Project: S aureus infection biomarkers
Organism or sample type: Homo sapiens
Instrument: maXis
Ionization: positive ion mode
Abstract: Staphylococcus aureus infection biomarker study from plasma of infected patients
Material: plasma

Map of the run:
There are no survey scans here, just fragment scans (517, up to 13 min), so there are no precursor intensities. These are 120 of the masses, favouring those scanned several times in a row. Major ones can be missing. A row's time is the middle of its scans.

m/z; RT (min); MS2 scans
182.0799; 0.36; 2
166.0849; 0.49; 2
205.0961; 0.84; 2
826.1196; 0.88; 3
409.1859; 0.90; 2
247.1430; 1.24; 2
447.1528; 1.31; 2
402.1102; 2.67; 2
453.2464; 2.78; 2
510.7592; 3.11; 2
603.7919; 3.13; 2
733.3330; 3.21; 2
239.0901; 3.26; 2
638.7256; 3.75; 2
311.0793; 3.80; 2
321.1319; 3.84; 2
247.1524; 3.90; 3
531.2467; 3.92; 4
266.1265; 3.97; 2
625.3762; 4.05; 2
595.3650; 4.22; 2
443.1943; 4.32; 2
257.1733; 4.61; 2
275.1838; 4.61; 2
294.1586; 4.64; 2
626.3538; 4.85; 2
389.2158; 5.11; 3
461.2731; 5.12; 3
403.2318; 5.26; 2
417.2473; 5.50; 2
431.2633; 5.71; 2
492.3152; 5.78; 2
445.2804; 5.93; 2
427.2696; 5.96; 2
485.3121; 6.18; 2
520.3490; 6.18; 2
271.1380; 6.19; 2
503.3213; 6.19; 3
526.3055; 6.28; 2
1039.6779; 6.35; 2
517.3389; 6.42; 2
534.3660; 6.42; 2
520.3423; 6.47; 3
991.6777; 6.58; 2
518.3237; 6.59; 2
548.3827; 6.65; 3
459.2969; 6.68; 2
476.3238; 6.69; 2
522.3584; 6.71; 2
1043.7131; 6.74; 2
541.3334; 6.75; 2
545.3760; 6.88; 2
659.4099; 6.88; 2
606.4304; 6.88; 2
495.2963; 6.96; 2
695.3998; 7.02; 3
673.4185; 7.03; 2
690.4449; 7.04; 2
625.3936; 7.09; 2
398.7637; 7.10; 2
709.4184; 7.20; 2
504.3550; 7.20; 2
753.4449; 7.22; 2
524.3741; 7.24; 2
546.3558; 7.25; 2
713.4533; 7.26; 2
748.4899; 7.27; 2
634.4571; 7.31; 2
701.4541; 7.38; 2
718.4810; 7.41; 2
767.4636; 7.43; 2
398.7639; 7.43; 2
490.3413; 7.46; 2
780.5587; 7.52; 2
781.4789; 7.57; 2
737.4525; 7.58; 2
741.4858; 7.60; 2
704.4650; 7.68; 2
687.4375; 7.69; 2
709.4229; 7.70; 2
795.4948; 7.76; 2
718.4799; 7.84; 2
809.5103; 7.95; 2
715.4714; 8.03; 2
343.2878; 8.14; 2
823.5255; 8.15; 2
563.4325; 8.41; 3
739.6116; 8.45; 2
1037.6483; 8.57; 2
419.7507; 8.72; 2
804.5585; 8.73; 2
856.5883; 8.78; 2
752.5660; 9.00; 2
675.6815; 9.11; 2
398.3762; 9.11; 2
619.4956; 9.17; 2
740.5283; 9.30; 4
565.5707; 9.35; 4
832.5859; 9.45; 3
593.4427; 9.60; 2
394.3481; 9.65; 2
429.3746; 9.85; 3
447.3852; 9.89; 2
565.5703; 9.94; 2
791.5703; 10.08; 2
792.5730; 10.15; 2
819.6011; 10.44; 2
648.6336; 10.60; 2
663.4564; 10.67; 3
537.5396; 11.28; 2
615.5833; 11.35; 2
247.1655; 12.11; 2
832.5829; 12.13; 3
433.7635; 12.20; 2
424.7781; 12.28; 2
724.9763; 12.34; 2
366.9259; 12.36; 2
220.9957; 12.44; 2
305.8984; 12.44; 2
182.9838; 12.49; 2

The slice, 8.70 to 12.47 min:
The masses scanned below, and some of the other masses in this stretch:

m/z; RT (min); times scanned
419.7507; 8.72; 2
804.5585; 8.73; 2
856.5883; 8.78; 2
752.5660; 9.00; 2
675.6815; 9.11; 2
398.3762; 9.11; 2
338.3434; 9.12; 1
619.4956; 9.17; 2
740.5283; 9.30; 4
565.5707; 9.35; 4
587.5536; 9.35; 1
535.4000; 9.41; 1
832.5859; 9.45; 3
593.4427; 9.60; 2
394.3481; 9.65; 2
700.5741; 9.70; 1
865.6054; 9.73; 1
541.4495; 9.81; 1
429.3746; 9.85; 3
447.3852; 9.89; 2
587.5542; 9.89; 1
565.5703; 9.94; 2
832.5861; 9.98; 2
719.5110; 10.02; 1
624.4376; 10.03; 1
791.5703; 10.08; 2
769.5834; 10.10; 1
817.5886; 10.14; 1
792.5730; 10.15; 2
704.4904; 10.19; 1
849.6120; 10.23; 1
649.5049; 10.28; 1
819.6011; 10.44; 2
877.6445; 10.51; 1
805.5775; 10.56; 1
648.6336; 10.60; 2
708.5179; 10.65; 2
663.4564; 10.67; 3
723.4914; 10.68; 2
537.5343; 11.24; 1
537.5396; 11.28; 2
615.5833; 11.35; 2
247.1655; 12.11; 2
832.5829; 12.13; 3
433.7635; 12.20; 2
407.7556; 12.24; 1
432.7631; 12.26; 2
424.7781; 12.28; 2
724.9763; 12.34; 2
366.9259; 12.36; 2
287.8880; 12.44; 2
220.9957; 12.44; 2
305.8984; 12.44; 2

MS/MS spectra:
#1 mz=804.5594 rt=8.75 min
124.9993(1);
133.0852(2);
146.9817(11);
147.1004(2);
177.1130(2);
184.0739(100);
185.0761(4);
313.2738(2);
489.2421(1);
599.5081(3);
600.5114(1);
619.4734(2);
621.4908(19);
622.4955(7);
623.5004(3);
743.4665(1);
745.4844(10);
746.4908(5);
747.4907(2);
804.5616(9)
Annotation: Lipid PC 38:7 (C46H78NO8P, [M+H]+); chains and positions are not fixed. Estimated probability 0.94.
Peaks:
146.9817 C4H4O4P+
745.4844 C43H70O8P+ (loss of C3H9N)

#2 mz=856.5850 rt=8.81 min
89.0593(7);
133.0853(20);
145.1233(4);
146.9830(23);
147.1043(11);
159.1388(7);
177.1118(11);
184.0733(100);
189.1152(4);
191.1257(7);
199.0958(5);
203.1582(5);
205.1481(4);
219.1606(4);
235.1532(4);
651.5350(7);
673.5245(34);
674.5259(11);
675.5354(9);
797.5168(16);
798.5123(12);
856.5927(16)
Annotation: Likely formula C50H84NO9P ([M+H-H2O]+, ion C50H83NO8P+). Estimated probability 0.76.
Peaks:
145.1233 C8H17O2+
146.9830 C4H4O4P+
159.1388 C9H19O2+
191.1257 C9H19O4+
199.0958 C10H15O4+
235.1532 C11H23O5+
797.5168 C47H74O8P+ (loss of C3H9N)

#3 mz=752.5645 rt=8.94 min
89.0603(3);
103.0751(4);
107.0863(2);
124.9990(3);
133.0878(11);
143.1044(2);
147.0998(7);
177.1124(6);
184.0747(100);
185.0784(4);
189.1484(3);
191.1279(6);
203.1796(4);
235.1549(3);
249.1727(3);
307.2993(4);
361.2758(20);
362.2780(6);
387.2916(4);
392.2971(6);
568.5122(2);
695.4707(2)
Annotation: Ion formula probably C43H79NO7P+.
Peaks:
147.0998 C7H15O3+
191.1279 C9H19O4+

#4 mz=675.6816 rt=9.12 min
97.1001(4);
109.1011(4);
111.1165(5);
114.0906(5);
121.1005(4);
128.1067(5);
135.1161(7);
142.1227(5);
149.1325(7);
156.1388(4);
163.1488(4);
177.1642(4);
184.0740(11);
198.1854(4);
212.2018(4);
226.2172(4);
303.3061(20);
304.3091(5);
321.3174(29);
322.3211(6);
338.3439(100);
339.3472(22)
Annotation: The ion is C44H87N2O2+. Estimated probability 0.99.
Peaks:
109.1011 C8H13+
111.1165 C8H15+
114.0906 C6H12NO+
121.1005 C9H13+
128.1067 C7H14NO+
135.1161 C10H15+
142.1227 C8H16NO+
149.1325 C11H17+
163.1488 C12H19+
198.1854 C12H24NO+
212.2018 C13H26NO+
303.3061 C22H39+
321.3174 C22H41O+
338.3439 C22H44NO+

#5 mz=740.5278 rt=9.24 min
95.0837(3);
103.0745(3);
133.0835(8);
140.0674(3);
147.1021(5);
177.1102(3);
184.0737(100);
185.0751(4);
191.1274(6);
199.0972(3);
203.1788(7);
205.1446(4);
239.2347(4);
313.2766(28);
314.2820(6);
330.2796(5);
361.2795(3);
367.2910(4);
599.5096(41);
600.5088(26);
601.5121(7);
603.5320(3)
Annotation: The ion is C41H75NO8P+. Estimated probability 1.00.
Peaks:
147.1021 C7H15O3+
191.1274 C9H19O4+
203.1788 C15H23+
330.2796 C22H36NO+
599.5096 C36H72O4P+
600.5088 C35H71NO4P+

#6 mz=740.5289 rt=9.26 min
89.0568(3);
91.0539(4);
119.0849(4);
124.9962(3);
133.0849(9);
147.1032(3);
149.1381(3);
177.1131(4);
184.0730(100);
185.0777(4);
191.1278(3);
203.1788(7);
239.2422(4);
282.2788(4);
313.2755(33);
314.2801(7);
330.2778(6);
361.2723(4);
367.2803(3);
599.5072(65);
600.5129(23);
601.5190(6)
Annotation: The ion is C41H75NO8P+. Estimated probability 1.00.
Peaks:
119.0849 C9H11+
203.1788 C15H23+
282.2788 C18H36NO+
330.2778 C22H36NO+

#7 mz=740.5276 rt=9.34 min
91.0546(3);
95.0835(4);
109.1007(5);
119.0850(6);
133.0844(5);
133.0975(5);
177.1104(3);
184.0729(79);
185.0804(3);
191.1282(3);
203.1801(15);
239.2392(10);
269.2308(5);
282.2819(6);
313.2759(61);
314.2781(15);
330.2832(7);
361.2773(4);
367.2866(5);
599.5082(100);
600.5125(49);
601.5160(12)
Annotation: The ion is C41H75NO8P+. Estimated probability 1.00. Likely class: Glycerophospholipids.
Peaks:
109.1007 C8H13+
119.0850 C9H11+
203.1801 C15H23+

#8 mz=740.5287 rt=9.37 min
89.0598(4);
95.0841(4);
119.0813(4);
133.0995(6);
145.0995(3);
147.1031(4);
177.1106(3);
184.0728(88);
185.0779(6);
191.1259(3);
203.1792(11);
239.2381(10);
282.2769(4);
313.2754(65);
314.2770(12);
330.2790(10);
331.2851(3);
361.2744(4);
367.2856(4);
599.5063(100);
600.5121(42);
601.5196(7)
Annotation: The ion is C41H75NO8P+. Estimated probability 1.00.
Peaks:
95.0841 C7H11+
133.0995 C10H13+
203.1792 C15H23+
239.2381 C16H31O+
330.2790 C22H36NO+
361.2744 C23H37O3+
599.5063 C39H67O4+
601.5196 C39H69O4+

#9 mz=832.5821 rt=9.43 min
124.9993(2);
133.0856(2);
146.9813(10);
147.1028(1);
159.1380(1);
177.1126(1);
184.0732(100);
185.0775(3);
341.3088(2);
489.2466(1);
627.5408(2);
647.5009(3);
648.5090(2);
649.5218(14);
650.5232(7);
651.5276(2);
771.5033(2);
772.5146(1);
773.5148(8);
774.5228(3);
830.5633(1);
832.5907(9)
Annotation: Ion formula probably C46H84NNaO8P+. Estimated probability 0.61.
Peaks:
146.9813 C2H5NaO4P+
773.5148 C43H75NaO8P+ (loss of C3H9N)

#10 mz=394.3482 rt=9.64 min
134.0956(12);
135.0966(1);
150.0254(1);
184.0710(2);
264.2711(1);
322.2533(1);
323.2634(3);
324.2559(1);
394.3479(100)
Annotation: Tentatively DODPA, CC(C)(C)CC(C)(C)c1ccc(Nc2ccc(C(C)(C)CC(C)(C)C)cc2)cc1 (C28H43N, [M+H]+). This scan alone may not settle the call. Estimated probability 0.60.
Peaks:
134.0956 C9H12N+
322.2533 C23H32N+ (loss of C5H12)
394.3479 C28H44N+ precursor
Chance of each structure for C28H43N [M+H]+:
0.60 DODPA, CC(C)(C)CC(C)(C)c1ccc(Nc2ccc(C(C)(C)CC(C)(C)C)cc2)cc1
0.13 CCCCCC(C)(C)c1ccc(Nc2ccc(C(C)(C)CCCCC)cc2)cc1
0.27 something else

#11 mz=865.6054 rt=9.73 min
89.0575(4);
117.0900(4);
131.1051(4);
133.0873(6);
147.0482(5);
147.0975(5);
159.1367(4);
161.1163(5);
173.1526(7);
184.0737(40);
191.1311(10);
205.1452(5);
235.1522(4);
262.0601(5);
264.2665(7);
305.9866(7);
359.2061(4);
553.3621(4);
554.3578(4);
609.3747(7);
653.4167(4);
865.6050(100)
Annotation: Ion formula probably C48H86N2O9P+. Estimated probability 0.59.
Peaks:
117.0900 C6H13O2+
131.1051 C7H15O2+
159.1367 C9H19O2+
161.1163 C8H17O3+
173.1526 C10H21O2+
235.1522 C11H23O5+
262.0601 C13H13NO3P+
264.2665 C18H34N+
554.3578 C30H53NO6P+
653.4167 C36H62O8P+
865.6050 C48H86N2O9P+ precursor

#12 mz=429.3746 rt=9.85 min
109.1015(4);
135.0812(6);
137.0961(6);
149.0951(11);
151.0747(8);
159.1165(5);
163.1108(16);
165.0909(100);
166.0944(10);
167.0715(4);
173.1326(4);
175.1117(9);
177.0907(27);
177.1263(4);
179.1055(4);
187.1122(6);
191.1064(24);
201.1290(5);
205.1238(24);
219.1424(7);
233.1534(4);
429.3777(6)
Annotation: The ion is C29H49O2+. Estimated probability 0.99.
Peaks:
109.1015 C8H13+
135.0812 C9H11O+
137.0961 C9H13O+
149.0951 C10H13O+
151.0747 C9H11O2+
159.1165 C12H15+
163.1108 C11H15O+
165.0909 C10H13O2+
173.1326 C13H17+
175.1117 C12H15O+
177.0907 C11H13O2+
177.1263 C12H17O+
179.1055 C11H15O2+
187.1122 C13H15O+
191.1064 C12H15O2+
205.1238 C13H17O2+
Chance of each structure:
0.12 Cc1c(C)c2c(c(C)c1O)C=CC(C)(CCCC(C)CCCC(C)CCCC(C)C)O2 as [M+H]+
0.09 Tocopherylquinone, CC1=C(C)C(=O)C(CCC(C)(O)CCCC(C)CCCC(C)CCCC(C)C)=C(C)C1=O as [M+H-H2O]+
0.04 Cc1c(C)c2c(c(C)c1O)CCC(C)(CCCC(C)CCCC(C)CCCC(C)(C)O)O2 as [M+H-H2O]+
0.03 13-hydroxy-alpha-tocopherol, Cc1c(C)c2c(c(C)c1O)CCC(C)(CCCC(C)CCCC(C)CCCC(C)CO)O2 as [M+H-H2O]+
0.72 something else

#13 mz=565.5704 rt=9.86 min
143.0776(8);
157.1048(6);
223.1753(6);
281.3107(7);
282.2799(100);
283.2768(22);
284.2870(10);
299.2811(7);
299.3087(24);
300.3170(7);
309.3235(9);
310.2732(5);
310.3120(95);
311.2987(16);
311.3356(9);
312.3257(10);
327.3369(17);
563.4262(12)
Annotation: Tentatively N-[2-(hexadecanoylamino)ethyl]octadecanamide, CCCCCCCCCCCCCCCCCC(=O)NCCNC(=O)CCCCCCCCCCCCCCC or a related isomer (C36H72N2O2, [M+H]+). This scan alone may not settle the call. Estimated probability 0.68.
Peaks:
282.2799 C18H36NO+
309.3235 C20H41N2+
310.2732 C19H36NO2+
310.3120 C20H40NO+
312.3257 C20H42NO+
327.3369 C20H43N2O+

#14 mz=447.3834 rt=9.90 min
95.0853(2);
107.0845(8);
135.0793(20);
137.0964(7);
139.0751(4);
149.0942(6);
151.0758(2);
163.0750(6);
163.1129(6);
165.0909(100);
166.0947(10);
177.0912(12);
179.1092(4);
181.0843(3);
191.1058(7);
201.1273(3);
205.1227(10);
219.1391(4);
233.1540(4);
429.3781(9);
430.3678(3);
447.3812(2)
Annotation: Likely formula C29H50O3 ([M+H]+, ion C29H51O3+). Estimated probability 0.84.
Peaks:
107.0845 C8H11+
135.0793 C9H11O+
137.0964 C9H13O+
139.0751 C8H11O2+
149.0942 C10H13O+
163.0750 C10H11O2+
163.1129 C11H15O+
165.0909 C10H13O2+
177.0912 C11H13O2+
191.1058 C12H15O2+
205.1227 C13H17O2+
233.1540 C15H21O2+
447.3812 C29H51O3+ precursor
Chance of each structure for C29H50O3 [M+H]+:
0.50 Tocopherylquinone, CC1=C(C)C(=O)C(CCC(C)(O)CCCC(C)CCCC(C)CCCC(C)C)=C(C)C1=O
0.06 CC1=C(C)C(=O)C2(CCC(C)CCCC(C)CCCC(C)CCCC(C)C)OC2(C)C1=O
0.06 CC1=C(C)C2=C(CCC(C)(CCCC(C)CCCC(C)CCCC(C)C)O2)C(C)(O)C1=O
0.05 Cc1c(O)c(C)c2c(c1CO)OC(C)(CCCC(C)CCCC(C)CCCC(C)C)CC2
0.04 CC1=C(C)C(C)(O)C(=O)C2=C1OC(C)(CCCC(C)CCCC(C)CCCC(C)C)CC2
0.29 something else

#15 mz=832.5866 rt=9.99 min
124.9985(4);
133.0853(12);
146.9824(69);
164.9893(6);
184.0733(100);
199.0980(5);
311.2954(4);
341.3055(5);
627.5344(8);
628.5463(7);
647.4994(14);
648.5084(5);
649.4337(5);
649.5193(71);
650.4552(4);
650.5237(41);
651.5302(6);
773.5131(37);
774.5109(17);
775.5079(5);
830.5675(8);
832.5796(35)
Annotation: Ion formula probably C46H84NNaO8P+. Estimated probability 0.61.
Peaks:
311.2954 C20H39O2+
341.3055 C21H41O3+
773.5131 C43H75NaO8P+ (loss of C3H9N)
832.5796 C46H84NNaO8P+ precursor

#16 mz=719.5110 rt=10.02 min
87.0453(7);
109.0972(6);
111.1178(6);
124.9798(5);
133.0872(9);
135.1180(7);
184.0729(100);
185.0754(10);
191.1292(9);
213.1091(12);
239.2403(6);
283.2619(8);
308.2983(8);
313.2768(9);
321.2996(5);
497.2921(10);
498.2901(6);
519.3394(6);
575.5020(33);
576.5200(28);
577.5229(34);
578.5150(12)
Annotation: Fragments with one fitting formula: 135.1180 C10H15+, 111.1178 C8H15+, 87.0453 C4H7O2+.

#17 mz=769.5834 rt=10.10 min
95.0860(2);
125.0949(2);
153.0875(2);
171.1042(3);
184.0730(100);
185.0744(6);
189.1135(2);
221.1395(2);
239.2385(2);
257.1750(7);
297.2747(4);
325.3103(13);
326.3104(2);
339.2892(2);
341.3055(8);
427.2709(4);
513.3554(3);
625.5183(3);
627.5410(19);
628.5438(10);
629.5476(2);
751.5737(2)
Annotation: Tentatively the lipid SM 38:4;O3 (C43H81N2O7P, [M+H]+). Estimated probability 0.66.
Peaks:
297.2747 C19H37O2+
325.3103 C21H41O2+

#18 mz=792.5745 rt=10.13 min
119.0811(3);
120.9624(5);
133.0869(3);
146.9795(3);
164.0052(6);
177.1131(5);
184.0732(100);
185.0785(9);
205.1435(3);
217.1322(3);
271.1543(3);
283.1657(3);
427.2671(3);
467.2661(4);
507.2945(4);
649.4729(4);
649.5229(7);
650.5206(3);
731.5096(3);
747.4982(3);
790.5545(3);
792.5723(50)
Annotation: Tentatively the lipid PC 34:1;O2 (C42H82NO10P, [M+H]+). Estimated probability 0.56.

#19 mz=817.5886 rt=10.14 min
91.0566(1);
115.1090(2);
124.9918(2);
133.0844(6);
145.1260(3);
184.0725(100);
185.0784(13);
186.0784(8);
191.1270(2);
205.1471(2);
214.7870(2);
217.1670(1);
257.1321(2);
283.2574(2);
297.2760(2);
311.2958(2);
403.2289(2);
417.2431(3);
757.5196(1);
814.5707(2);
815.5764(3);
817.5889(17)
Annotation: Ion formula probably C47H82N2O7P+. Another ion of the same compound would help confirm this. Estimated probability 0.61.

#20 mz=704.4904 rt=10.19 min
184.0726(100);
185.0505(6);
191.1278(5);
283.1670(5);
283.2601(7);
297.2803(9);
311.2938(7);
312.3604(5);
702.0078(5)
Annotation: Tentatively the lipid PS 31:0 (C37H72NO10P, [M+H-H2O]+). Estimated probability 0.59.
Peaks:
191.1278 C9H19O4+
283.2601 C18H35O2+
297.2803 C19H37O2+
311.2938 C20H39O2+
312.3604 C21H46N+

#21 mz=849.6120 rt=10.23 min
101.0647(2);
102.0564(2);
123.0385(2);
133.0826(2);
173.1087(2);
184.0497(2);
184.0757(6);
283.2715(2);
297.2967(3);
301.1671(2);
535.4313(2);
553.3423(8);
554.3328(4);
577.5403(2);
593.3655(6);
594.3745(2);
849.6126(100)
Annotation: Ion formula probably C48H86N2O8P+. Estimated probability 0.51.
Peaks:
102.0564 C4H8NO2+
123.0385 C2H7N2O4+
283.2715 C17H35N2O+
593.3655 C32H54N2O6P+
849.6126 C48H86N2O8P+ precursor

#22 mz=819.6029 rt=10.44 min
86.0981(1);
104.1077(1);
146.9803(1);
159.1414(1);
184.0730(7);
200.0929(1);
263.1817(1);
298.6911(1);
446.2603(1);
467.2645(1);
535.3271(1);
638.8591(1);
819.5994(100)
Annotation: Likely formula C47H83N2O7P ([M+H]+, ion C47H84N2O7P+). Estimated probability 0.73.
Peaks:
104.1077 C5H14NO+
467.2645 C24H40N2O5P+
535.3271 C29H48N2O5P+
819.5994 C47H84N2O7P+ precursor

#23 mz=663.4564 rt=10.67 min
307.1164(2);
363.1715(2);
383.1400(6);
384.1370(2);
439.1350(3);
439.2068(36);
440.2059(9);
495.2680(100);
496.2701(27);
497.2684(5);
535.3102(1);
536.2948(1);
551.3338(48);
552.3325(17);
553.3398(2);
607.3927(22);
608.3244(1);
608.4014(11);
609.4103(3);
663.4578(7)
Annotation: [M+H]+ of Tris(2,4-di-tert-butylphenyl)phosphate (C42H63O4P); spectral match. CC(C)(C)c1ccc(OP(=O)(Oc2ccc(C(C)(C)C)cc2C(C)(C)C)Oc2ccc(C(C)(C)C)cc2C(C)(C)C)c(C(C)(C)C)c1.
Peaks:
383.1400 C22H24O4P+
495.2680 C30H40O4P+
607.3927 C38H56O4P+ (loss of C4H8)
663.4578 C42H64O4P+ precursor

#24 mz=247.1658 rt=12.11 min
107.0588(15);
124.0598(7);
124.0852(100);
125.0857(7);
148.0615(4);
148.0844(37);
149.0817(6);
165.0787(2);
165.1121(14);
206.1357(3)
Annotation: Ion formula probably C12H19N6+. Estimated probability 0.74.
Peaks:
107.0588 C6H7N2+
124.0852 C6H10N3+
148.0615 C6H6N5+ (loss of C6H13N)
148.0844 C8H10N3+ (loss of C4H9N3)
149.0817 C7H9N4+ (loss of C5H10N2)
165.1121 C8H13N4+ (loss of C4H6N2)

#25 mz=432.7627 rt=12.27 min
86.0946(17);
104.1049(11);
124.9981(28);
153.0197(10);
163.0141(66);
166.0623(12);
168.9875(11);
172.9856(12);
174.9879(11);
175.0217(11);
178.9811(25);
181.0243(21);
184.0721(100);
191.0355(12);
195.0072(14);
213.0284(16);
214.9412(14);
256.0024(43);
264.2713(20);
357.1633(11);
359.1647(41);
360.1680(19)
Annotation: Fragments with one fitting formula: 104.1049 C5H14NO+, 86.0946 C5H12N+.

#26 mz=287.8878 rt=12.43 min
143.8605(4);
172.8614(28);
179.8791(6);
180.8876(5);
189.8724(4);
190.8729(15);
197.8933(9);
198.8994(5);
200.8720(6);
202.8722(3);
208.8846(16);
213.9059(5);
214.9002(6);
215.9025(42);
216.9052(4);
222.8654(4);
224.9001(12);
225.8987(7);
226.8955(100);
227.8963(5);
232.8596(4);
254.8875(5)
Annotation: Reads as inorganic or metal-containing ion. Estimated probability 0.80.

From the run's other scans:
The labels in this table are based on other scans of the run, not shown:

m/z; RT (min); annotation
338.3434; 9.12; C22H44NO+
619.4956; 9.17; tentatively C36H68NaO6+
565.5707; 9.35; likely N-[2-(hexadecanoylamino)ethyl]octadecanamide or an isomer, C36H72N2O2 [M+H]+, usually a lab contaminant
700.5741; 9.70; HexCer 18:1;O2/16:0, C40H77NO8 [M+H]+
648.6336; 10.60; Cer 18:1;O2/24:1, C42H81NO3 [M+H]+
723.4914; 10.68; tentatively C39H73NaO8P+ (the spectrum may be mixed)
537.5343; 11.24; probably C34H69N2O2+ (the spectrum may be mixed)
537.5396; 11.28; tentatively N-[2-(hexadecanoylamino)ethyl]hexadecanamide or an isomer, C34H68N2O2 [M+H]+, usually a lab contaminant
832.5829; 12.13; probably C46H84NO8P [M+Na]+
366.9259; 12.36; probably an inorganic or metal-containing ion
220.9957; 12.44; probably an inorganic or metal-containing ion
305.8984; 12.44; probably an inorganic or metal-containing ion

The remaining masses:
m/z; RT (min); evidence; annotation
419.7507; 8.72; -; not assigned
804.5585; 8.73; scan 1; PC 38:7, C46H78NO8P [M+H]+
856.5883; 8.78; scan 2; probably C50H84NO9P [M+H-H2O]+
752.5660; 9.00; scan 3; tentatively C43H79NO7P+
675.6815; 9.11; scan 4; C44H87N2O2+
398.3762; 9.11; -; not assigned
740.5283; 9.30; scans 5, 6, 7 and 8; C41H75NO8P+
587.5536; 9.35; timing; probably [M+Na]+ of the molecule that gives 565.5707 (likely N-[2-(hexadecanoylamino)ethyl]octadecanamide or an isomer), usually a lab contaminant
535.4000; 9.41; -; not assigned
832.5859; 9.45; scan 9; tentatively C46H84NNaO8P+
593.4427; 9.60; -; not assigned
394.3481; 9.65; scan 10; tentatively DODPA, C28H43N [M+H]+, usually a lab contaminant
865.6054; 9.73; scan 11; tentatively C48H86N2O9P+
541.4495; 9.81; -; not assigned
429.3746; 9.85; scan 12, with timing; probably [M+H-H2O]+ of the molecule that gives 447.3852 (C29H50O3)
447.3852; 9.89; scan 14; probably C29H50O3 [M+H]+
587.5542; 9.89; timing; probably [M+Na]+ of the molecule that gives 565.5703 (tentatively N-[2-(hexadecanoylamino)ethyl]octadecanamide or an isomer), usually a lab contaminant
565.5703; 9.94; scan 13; tentatively N-[2-(hexadecanoylamino)ethyl]octadecanamide or an isomer, C36H72N2O2 [M+H]+, usually a lab contaminant
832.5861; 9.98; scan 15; tentatively C46H84NNaO8P+
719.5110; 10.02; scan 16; not assigned
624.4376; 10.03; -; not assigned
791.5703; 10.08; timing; probably [M+Na]+ of the molecule that gives 769.5834 (tentatively SM 38:4;O3)
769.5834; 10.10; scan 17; tentatively SM 38:4;O3, C43H81N2O7P [M+H]+
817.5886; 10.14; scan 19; tentatively C47H82N2O7P+
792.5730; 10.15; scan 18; tentatively PC 34:1;O2, C42H82NO10P [M+H]+
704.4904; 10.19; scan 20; tentatively PS 31:0, C37H72NO10P [M+H-H2O]+
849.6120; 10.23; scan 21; tentatively C48H86N2O8P+
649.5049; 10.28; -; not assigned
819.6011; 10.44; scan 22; probably C47H83N2O7P [M+H]+
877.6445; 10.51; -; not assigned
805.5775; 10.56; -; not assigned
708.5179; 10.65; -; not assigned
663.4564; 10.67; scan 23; putatively Tris(2,4-di-tert-butylphenyl)phosphate, C42H63O4P [M+H]+, usually a lab contaminant
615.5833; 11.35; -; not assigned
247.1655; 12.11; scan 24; tentatively C12H19N6+
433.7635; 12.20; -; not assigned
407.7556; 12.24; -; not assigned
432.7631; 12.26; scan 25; not assigned
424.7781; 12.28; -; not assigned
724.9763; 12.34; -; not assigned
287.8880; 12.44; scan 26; probably an inorganic or metal-containing ion

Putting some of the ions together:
- At 9.35 min, 2 masses probably come from one molecule, likely N-[2-(hexadecanoylamino)ethyl]octadecanamide or an isomer (C36H72N2O2), usually a lab contaminant: 565.5707 [M+H]+ and 587.5536 [M+Na]+.
- At 9.89 min, 2 masses probably come from one molecule, C29H50O3: 447.3852 [M+H]+ and 429.3746 [M+H-H2O]+.
- At 9.94 min, 2 masses probably come from one molecule, tentatively N-[2-(hexadecanoylamino)ethyl]octadecanamide or an isomer (C36H72N2O2), usually a lab contaminant: 565.5703 [M+H]+ and 587.5542 [M+Na]+.
- At 10.10 min, 2 masses probably come from one molecule, tentatively SM 38:4;O3 (C43H81N2O7P): 769.5834 [M+H]+ and 791.5703 [M+Na]+.